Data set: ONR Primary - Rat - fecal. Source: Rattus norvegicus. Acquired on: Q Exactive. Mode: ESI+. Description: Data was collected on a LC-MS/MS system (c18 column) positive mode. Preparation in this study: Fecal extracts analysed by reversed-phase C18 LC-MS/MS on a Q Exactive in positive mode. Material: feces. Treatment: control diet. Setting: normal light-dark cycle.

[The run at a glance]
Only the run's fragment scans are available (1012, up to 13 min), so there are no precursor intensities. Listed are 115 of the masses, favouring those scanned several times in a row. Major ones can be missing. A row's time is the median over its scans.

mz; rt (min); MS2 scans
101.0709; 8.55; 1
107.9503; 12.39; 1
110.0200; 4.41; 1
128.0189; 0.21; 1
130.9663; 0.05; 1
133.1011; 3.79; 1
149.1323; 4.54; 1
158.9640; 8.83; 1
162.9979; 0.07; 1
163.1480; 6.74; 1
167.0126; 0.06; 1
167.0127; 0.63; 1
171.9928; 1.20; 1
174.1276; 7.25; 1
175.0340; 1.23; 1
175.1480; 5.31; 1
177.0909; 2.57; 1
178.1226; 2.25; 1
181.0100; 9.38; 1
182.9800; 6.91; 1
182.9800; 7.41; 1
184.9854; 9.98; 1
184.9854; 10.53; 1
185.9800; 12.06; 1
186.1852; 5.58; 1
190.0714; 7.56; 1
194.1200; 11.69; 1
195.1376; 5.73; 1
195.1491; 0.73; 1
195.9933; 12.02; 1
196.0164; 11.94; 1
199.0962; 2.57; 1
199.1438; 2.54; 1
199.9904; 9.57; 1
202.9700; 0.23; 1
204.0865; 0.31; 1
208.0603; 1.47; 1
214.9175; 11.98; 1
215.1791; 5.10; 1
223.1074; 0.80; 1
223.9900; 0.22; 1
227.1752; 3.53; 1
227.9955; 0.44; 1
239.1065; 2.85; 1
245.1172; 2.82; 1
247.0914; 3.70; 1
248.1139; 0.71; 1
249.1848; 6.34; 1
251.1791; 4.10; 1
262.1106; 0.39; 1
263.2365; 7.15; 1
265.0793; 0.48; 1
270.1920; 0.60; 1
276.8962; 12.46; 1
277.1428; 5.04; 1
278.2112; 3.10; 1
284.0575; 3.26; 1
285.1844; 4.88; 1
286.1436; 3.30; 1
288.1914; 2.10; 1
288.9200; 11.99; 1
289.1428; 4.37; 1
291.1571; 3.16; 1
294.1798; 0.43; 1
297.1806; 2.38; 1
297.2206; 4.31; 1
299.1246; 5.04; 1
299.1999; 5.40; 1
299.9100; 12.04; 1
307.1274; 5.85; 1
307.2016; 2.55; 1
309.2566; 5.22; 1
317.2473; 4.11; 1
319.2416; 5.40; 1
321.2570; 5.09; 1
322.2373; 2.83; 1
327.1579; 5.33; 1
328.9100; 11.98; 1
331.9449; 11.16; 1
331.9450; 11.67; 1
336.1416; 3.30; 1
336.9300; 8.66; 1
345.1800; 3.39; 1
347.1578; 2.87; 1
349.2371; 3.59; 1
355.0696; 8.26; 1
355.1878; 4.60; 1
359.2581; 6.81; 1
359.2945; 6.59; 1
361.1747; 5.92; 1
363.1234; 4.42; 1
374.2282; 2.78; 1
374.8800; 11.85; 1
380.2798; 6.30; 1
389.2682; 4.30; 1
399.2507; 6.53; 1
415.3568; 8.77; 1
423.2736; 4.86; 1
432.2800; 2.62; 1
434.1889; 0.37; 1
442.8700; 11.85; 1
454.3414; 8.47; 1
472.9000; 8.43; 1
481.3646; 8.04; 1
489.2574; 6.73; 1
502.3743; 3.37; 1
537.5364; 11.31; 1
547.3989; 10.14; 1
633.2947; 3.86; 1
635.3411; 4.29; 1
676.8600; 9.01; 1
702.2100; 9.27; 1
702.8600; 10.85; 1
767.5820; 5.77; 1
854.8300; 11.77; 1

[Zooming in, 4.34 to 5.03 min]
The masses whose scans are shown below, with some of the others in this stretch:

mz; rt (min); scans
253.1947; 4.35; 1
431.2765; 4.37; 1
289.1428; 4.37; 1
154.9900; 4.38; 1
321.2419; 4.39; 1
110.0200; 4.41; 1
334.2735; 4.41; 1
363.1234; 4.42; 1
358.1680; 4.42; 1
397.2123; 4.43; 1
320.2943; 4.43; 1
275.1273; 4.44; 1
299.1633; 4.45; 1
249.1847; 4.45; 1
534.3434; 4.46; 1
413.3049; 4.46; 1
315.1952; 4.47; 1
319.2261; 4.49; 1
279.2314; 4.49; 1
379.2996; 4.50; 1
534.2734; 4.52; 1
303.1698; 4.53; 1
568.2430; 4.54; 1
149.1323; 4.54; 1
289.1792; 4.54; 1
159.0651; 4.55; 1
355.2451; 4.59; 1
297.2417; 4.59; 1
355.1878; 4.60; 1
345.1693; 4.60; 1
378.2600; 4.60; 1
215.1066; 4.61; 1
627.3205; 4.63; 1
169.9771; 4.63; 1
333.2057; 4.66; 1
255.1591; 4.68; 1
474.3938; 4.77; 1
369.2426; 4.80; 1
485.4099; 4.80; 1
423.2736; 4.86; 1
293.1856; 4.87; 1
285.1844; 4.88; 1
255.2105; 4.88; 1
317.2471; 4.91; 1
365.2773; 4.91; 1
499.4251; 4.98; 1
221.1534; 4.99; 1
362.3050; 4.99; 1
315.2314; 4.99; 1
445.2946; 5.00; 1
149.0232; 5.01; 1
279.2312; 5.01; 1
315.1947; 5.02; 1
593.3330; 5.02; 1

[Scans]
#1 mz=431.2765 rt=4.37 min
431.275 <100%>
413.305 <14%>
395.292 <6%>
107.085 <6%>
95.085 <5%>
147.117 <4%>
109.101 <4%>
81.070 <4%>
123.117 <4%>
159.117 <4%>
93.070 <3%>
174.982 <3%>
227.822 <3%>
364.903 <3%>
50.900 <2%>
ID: Composition C24H40NaO5+; not identified further. This scan alone may not settle the call. (p = 0.97).
Peaks:
  m/z 81.070 C6H9+
  m/z 93.070 C7H9+
  m/z 95.085 C7H11+
  m/z 107.085 C8H11+
  m/z 109.101 C8H13+
  m/z 123.117 C9H15+
  m/z 147.117 C11H15+
  m/z 159.117 C12H15+
  m/z 431.275 C24H40NaO5+ (precursor)

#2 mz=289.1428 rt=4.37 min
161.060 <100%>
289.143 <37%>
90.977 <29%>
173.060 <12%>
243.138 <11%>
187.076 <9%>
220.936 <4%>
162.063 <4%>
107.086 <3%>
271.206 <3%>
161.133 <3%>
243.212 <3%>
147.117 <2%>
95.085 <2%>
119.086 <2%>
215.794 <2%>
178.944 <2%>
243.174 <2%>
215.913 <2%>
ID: Ion C17H21O4+, likely [M+H]+ of C17H20O4; structure open. (p = 0.76).
Peaks:
  m/z 161.060 C10H9O2+
  m/z 173.060 C11H9O2+
  m/z 187.076 C12H11O2+
  m/z 243.138 C16H19O2+ loss of CH2O2
  m/z 289.143 C17H21O4+ (precursor)
Structure candidates for C17H20O4 [M+H]+, most likely first:
  0.38 CC1(C(=O)O)CCCC2(C)c3ccc(O)cc3C(=O)CC12
  0.62 other

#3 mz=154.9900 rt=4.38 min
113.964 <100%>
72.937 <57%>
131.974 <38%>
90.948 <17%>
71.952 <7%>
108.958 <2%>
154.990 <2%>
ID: Likely inorganic or metal-containing ion. (p = 0.80)

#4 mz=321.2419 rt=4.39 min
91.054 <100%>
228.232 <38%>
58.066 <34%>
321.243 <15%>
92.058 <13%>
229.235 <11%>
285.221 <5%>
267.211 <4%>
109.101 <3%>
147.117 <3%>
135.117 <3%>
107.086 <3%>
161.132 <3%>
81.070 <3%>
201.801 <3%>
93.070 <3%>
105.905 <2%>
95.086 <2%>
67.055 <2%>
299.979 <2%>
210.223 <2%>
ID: Ion C20H33O3+, likely [M+H]+ of C20H32O3; structure open. (p = 0.73).
Peaks:
  m/z 91.054 C7H7+
  m/z 267.211 C20H27+ loss of 3 H2O
  m/z 285.221 C20H29O+ loss of 2 H2O
  m/z 321.243 C20H33O3+ (precursor)
Structure candidates for C20H32O3 [M+H]+, most likely first:
  0.06 C=C1C2CCC3C4(C)CC(O)CC(C)(C)C4C(O)CC3(C2)C1O
  0.04 16,17-dihydroxykauran-3-one, CC1(C)C(=O)CCC2(C)C3CCC4CC3(CCC12)CC4(O)CO
  0.90 other

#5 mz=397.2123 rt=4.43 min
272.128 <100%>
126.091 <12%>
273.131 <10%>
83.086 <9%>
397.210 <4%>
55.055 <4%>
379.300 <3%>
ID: Tentative composition C23H29N2O4+. (p = 0.67).
Peaks:
  m/z 83.086 C6H11+
  m/z 126.091 C7H12NO+
  m/z 272.128 C16H18NO3+
  m/z 397.210 C23H29N2O4+ (precursor)

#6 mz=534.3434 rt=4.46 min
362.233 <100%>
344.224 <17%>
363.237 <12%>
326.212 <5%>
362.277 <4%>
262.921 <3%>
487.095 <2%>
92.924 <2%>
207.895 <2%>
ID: Candidate ion formulas, none certain: C30H48NO7+ 0.30. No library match.

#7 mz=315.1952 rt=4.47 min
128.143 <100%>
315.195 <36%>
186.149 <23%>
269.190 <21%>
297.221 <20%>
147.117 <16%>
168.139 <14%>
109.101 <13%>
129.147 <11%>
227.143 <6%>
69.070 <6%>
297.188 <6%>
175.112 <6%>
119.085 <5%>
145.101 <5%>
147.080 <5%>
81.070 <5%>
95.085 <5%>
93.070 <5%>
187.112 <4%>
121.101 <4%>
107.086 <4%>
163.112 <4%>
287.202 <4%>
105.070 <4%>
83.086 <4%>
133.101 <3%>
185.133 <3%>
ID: Composition C20H27O3+; not identified further. Some main peaks are unassigned, so the spectrum may be mixed.

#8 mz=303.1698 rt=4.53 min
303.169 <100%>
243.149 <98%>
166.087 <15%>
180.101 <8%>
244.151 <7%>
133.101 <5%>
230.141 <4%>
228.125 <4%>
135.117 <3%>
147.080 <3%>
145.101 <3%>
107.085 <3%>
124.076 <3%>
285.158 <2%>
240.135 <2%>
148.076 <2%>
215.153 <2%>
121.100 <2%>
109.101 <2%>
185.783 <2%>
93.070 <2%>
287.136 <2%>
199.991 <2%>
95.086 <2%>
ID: Tentatively CCC1=C(C)C(=O)NC1=Cc1[nH]c(C)c(CCC(=O)O)c1C or a related isomer (C17H22N2O3, [M+H]+). (p = 0.51). Class: Tetrapyrroles and derivatives.
Peaks:
  m/z 133.101 C10H13+
  m/z 166.087 C9H12NO2+
  m/z 180.101 C10H14NO2+
  m/z 243.149 C15H19N2O+ loss of C2H4O2
  m/z 303.169 C17H23N2O3+ (precursor)
Structure candidates for C17H22N2O3 [M+H]+, most likely first:
  0.29 CCC1=C(C)C(=O)NC1=Cc1[nH]c(C)c(CCC(=O)O)c1C
  0.05 CCC1=C(CC)C(=Cc2[nH]cc(CCC(=O)O)c2C)NC1=O
  0.04 CCC1=C(C)C(=O)NC1=Cc1cc(C)c(CCCC(=O)O)[nH]1
  0.62 other

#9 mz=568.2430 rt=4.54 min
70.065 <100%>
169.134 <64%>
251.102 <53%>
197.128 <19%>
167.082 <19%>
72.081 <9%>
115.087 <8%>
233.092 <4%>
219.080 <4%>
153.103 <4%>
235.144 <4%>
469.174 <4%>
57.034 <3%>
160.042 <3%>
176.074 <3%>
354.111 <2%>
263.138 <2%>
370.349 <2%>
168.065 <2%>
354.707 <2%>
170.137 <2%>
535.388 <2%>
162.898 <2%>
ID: By mass alone: 115.087 C5H11N2O+, 72.081 C4H10N+, 70.065 C4H8N+. Candidate ion formulas, none certain: C33H34N3O6+ 0.09. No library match.

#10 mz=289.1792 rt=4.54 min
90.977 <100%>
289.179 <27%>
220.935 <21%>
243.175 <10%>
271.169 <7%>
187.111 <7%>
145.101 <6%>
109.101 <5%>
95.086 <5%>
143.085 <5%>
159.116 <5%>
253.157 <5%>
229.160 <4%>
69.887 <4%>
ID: Composition C18H25O3+; not identified further. This scan alone may not settle the call. Some main peaks are unassigned, so the spectrum may be mixed.

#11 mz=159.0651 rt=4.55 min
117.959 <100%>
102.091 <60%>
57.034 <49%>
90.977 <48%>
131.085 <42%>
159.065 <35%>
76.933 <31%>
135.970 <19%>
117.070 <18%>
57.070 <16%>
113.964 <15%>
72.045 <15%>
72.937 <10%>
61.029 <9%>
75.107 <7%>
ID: Tentative composition C7H11O4+. This scan alone may not settle the call.

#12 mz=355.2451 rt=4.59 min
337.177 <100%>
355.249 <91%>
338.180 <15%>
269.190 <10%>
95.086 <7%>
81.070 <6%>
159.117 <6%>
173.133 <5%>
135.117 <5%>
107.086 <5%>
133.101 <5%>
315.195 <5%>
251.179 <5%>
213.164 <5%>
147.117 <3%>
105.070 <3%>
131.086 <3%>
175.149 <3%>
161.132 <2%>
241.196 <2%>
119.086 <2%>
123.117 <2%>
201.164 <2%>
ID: By mass alone: 173.133 C13H17+, 159.117 C12H15+, 135.117 C10H15+, 133.101 C10H13+, 107.086 C8H11+, 95.086 C7H11+, 81.070 C6H9+. No formula scored well. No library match.

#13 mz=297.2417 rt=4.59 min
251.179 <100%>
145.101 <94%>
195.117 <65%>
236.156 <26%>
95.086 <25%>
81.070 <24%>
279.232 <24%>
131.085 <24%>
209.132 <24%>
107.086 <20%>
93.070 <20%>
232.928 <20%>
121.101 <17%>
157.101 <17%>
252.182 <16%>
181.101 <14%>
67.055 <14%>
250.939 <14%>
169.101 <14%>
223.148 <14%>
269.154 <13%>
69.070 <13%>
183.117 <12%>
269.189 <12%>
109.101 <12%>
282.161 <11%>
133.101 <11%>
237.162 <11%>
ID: Composition C18H33O3+; not identified further. This scan alone may not settle the call.

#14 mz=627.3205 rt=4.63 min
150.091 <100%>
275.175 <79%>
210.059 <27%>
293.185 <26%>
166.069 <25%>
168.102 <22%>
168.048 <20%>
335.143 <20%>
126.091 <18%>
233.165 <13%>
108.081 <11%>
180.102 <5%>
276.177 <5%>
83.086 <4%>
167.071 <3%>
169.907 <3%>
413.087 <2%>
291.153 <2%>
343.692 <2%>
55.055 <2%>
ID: Tentative composition C33H47N4O6S+. (p = 0.81).
Peaks:
  m/z 83.086 C6H11+
  m/z 108.081 C7H10N+
  m/z 126.091 C7H12NO+
  m/z 150.091 C9H12NO+
  m/z 166.069 C9H12NS+
  m/z 168.048 C8H10NOS+
  m/z 168.102 C9H14NO2+
  m/z 180.102 C10H14NO2+
  m/z 210.059 C10H12NO2S+
  m/z 233.165 C14H21N2O+
  m/z 275.175 C16H23N2O2+
  m/z 293.185 C16H25N2O3+

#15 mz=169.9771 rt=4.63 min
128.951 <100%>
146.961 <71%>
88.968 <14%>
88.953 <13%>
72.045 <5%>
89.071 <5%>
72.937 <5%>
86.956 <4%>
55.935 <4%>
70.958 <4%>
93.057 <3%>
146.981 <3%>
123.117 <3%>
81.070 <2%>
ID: Likely inorganic or metal-containing ion. (p = 0.80)

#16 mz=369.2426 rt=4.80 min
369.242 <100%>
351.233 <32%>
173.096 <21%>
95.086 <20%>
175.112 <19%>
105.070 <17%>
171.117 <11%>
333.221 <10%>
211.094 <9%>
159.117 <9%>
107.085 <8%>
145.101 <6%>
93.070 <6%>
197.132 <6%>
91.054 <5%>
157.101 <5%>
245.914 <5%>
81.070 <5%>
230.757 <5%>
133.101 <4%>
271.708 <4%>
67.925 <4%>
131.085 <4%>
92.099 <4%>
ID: Composition C24H33O3+; not identified further. (p = 0.95).
Peaks:
  m/z 81.070 C6H9+
  m/z 91.054 C7H7+
  m/z 93.070 C7H9+
  m/z 95.086 C7H11+
  m/z 105.070 C8H9+
  m/z 107.085 C8H11+
  m/z 131.085 C10H11+
  m/z 133.101 C10H13+
  m/z 145.101 C11H13+
  m/z 157.101 C12H13+
  m/z 159.117 C12H15+
  m/z 171.117 C13H15+
  m/z 173.096 C12H13O+
  m/z 175.112 C12H15O+
  m/z 197.132 C15H17+
  m/z 333.221 C24H29O+ loss of 2 H2O
  m/z 351.233 C24H31O2+ loss of H2O
  m/z 369.242 C24H33O3+ (precursor)

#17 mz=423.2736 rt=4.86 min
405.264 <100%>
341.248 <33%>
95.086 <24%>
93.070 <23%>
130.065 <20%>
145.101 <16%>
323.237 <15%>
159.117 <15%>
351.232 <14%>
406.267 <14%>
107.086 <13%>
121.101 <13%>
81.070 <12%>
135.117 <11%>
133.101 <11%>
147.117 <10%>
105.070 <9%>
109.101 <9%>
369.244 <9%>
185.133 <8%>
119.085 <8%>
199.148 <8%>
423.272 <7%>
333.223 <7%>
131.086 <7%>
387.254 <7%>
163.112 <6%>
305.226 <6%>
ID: Ion C24H39O6+, likely [M+H]+ of C24H38O6; structure open. (p = 0.94).
Peaks:
  m/z 81.070 C6H9+
  m/z 93.070 C7H9+
  m/z 95.086 C7H11+
  m/z 105.070 C8H9+
  m/z 107.086 C8H11+
  m/z 109.101 C8H13+
  m/z 119.085 C9H11+
  m/z 121.101 C9H13+
  m/z 131.086 C10H11+
  m/z 133.101 C10H13+
  m/z 135.117 C10H15+
  m/z 145.101 C11H13+
  m/z 147.117 C11H15+
  m/z 159.117 C12H15+
  m/z 163.112 C11H15O+
  m/z 185.133 C14H17+
  m/z 199.148 C15H19+
  m/z 305.226 C23H29+
  m/z 323.237 C23H31O+
  m/z 333.223 C24H29O+
  m/z 341.248 C23H33O2+
  m/z 351.232 C24H31O2+
  m/z 369.244 C24H33O3+ loss of 3 H2O
  m/z 387.254 C24H35O4+ loss of 2 H2O
  m/z 405.264 C24H37O5+ loss of H2O
  m/z 423.272 C24H39O6+ (precursor)

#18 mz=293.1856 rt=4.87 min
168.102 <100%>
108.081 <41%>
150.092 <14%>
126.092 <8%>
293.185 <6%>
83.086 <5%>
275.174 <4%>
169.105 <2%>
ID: Composition C16H25N2O3+; not identified further. (p = 0.98).
Peaks:
  m/z 83.086 C6H11+
  m/z 108.081 C7H10N+
  m/z 126.092 C7H12NO+
  m/z 150.092 C9H12NO+
  m/z 168.102 C9H14NO2+
  m/z 275.174 C16H23N2O2+ loss of H2O
  m/z 293.185 C16H25N2O3+ (precursor)

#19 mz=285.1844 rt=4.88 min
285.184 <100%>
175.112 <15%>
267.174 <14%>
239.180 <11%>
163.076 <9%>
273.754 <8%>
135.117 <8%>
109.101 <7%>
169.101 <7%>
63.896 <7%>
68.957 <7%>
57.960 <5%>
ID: Composition C19H25O2+; not identified further. (p = 1.00).
Peaks:
  m/z 109.101 C8H13+
  m/z 135.117 C10H15+
  m/z 163.076 C10H11O2+
  m/z 169.101 C13H13+
  m/z 175.112 C12H15O+
  m/z 239.180 C18H23+ loss of CH2O2
  m/z 267.174 C19H23O+ loss of H2O
  m/z 285.184 C19H25O2+ (precursor)

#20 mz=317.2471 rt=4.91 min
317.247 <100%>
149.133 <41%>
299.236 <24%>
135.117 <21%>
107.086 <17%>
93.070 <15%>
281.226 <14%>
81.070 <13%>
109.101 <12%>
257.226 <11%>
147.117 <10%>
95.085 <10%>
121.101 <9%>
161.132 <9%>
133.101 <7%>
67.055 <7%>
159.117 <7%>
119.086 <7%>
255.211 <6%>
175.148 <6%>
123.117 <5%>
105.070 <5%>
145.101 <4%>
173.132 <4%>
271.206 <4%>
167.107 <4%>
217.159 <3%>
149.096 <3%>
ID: Composition C21H33O2+; not identified further. (p = 1.00).
Peaks:
  m/z 67.055 C5H7+
  m/z 81.070 C6H9+
  m/z 93.070 C7H9+
  m/z 95.085 C7H11+
  m/z 105.070 C8H9+
  m/z 107.086 C8H11+
  m/z 109.101 C8H13+
  m/z 119.086 C9H11+
  m/z 121.101 C9H13+
  m/z 123.117 C9H15+
  m/z 133.101 C10H13+
  m/z 135.117 C10H15+
  m/z 145.101 C11H13+
  m/z 147.117 C11H15+
  m/z 149.096 C10H13O+
  m/z 149.133 C11H17+
  m/z 159.117 C12H15+
  m/z 161.132 C12H17+
  m/z 167.107 C10H15O2+
  m/z 173.132 C13H17+
  m/z 175.148 C13H19+
  m/z 217.159 C15H21O+
  m/z 255.211 C19H27+ loss of C2H6O2
  m/z 257.226 C19H29+ loss of C2H4O2
  m/z 271.206 C19H27O+ loss of C2H6O
  m/z 281.226 C21H29+ loss of 2 H2O
  m/z 299.236 C21H31O+ loss of H2O
  m/z 317.247 C21H33O2+ (precursor)

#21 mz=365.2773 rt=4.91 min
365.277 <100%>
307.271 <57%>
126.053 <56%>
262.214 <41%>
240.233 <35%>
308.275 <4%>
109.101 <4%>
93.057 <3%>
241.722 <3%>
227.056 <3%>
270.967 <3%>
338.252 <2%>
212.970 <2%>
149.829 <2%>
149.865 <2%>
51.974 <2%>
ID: [M+Na]+ of C19H38N2O3: Lauramidopropyl betaine, CCCCCCCCCCCC(=O)NCCC[N+](C)(C)CC(=O)[O-], or an isomer much like it. (p = 0.93).
Peaks:
  m/z 109.101 C8H13+
  m/z 126.053 C4H9NNaO2+
  m/z 240.233 C15H30NO+
  m/z 262.214 C15H29NNaO+
  m/z 307.271 C17H36N2NaO+ loss of C2H2O2
  m/z 365.277 C19H38N2NaO3+ (precursor)

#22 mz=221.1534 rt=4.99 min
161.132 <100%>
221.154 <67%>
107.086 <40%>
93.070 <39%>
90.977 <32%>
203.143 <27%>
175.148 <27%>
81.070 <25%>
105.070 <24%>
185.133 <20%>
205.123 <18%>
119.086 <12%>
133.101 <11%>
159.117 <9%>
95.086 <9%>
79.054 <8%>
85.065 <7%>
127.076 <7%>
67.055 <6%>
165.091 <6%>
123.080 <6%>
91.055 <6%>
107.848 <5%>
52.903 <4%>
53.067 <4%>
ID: Composition C14H21O2+; not identified further. (p = 1.00).
Peaks:
  m/z 67.055 C5H7+
  m/z 79.054 C6H7+
  m/z 81.070 C6H9+
  m/z 85.065 C5H9O+
  m/z 91.055 C7H7+
  m/z 93.070 C7H9+
  m/z 95.086 C7H11+
  m/z 105.070 C8H9+
  m/z 107.086 C8H11+
  m/z 119.086 C9H11+
  m/z 123.080 C8H11O+ loss of C6H10O
  m/z 127.076 C7H11O2+ loss of C7H10
  m/z 133.101 C10H13+ loss of C4H8O2
  m/z 159.117 C12H15+ loss of C2H6O2
  m/z 161.132 C12H17+ loss of C2H4O2
  m/z 165.091 C10H13O2+ loss of C4H8
  m/z 175.148 C13H19+ loss of CH2O2
  m/z 185.133 C14H17+ loss of 2 H2O
  m/z 203.143 C14H19O+ loss of H2O
  m/z 205.123 C13H17O2+ loss of CH4
  m/z 221.154 C14H21O2+ (precursor)

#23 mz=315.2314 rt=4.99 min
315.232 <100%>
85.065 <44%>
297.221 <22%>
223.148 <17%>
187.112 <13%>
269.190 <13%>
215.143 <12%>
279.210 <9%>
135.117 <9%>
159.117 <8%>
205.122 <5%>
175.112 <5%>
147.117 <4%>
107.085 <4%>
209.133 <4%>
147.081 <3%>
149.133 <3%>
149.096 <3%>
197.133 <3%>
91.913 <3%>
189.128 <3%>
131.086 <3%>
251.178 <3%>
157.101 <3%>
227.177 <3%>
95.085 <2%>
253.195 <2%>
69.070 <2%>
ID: Composition C21H31O2+; not identified further. (p = 1.00). Class: Steroids and steroid derivatives.
Peaks:
  m/z 69.070 C5H9+
  m/z 85.065 C5H9O+
  m/z 95.085 C7H11+
  m/z 107.085 C8H11+
  m/z 131.086 C10H11+
  m/z 135.117 C10H15+
  m/z 147.081 C10H11O+
  m/z 147.117 C11H15+
  m/z 149.096 C10H13O+
  m/z 149.133 C11H17+
  m/z 157.101 C12H13+
  m/z 159.117 C12H15+
  m/z 175.112 C12H15O+
  m/z 187.112 C13H15O+
  m/z 189.128 C13H17O+
  m/z 197.133 C15H17+
  m/z 205.122 C13H17O2+
  m/z 215.143 C15H19O+
  m/z 251.178 C19H23+
  m/z 253.195 C19H25+ loss of C2H6O2
  m/z 269.190 C19H25O+ loss of C2H6O
  m/z 279.210 C21H27+ loss of 2 H2O
  m/z 297.221 C21H29O+ loss of H2O
  m/z 315.232 C21H31O2+ (precursor)

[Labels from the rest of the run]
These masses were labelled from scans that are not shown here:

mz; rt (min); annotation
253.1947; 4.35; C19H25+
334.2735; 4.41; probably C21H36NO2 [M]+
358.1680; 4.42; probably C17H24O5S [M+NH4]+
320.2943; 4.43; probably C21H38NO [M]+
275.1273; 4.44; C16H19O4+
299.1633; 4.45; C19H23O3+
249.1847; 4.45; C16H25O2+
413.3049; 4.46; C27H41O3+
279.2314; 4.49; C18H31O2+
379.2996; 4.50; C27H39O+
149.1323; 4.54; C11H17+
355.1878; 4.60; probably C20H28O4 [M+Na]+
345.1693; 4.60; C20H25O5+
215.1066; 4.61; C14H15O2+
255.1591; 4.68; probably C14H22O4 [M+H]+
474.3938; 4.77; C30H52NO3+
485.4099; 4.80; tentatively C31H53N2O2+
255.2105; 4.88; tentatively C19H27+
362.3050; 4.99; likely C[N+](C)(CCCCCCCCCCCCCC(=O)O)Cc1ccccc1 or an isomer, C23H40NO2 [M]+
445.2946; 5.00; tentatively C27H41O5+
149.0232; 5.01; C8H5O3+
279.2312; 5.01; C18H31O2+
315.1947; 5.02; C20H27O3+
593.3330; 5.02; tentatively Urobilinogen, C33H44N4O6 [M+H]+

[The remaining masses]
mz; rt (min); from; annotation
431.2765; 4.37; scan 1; probably C24H40NaO5+
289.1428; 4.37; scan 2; probably C17H20O4 [M+H]+
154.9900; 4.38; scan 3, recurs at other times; probably an inorganic or metal-containing ion (perhaps background, or a peak's tail)
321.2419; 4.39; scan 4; probably C20H32O3 [M+H]+
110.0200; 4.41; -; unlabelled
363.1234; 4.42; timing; probably [M+Na]+ of the molecule that gives 358.1680 (C17H24O5S)
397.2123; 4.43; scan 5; tentatively C23H29N2O4+
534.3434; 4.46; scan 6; unlabelled
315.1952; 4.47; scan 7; probably C20H27O3+ (the spectrum may be mixed)
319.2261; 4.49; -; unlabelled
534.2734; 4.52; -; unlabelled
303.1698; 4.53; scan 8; tentatively CCC1=C(C)C(=O)NC1=Cc1[nH]c(C)c(CCC(=O)O)c1C or an isomer, C17H22N2O3 [M+H]+
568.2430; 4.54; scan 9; unlabelled
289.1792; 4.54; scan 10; probably C18H25O3+ (the spectrum may be mixed)
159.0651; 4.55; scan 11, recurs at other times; tentatively C7H11O4+ (perhaps background, or a peak's tail)
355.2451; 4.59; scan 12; unlabelled
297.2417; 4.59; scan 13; probably C18H33O3+
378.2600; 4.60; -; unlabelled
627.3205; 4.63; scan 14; tentatively C33H47N4O6S+
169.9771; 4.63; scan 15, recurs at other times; probably an inorganic or metal-containing ion (perhaps background, or a peak's tail)
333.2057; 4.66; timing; probably [M+H]+ of the molecule that gives 355.1878 (C20H28O4)
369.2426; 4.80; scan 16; C24H33O3+
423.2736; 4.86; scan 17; probably C24H38O6 [M+H]+
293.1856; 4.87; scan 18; C16H25N2O3+
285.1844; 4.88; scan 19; C19H25O2+
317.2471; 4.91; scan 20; C21H33O2+
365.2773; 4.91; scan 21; Lauramidopropyl betaine or an isomer, C19H38N2O3 [M+Na]+, usually a lab contaminant
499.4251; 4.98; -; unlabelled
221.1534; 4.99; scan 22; C14H21O2+
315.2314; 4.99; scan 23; C21H31O2+

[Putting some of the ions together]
- At 4.42 min, 2 masses probably come from one molecule, C17H24O5S: 358.1680 [M+NH4]+ and 363.1234 [M+Na]+.
- At 4.60 min, 2 masses probably come from one molecule, C20H28O4: 355.1878 [M+Na]+ and 333.2057 [M+H]+.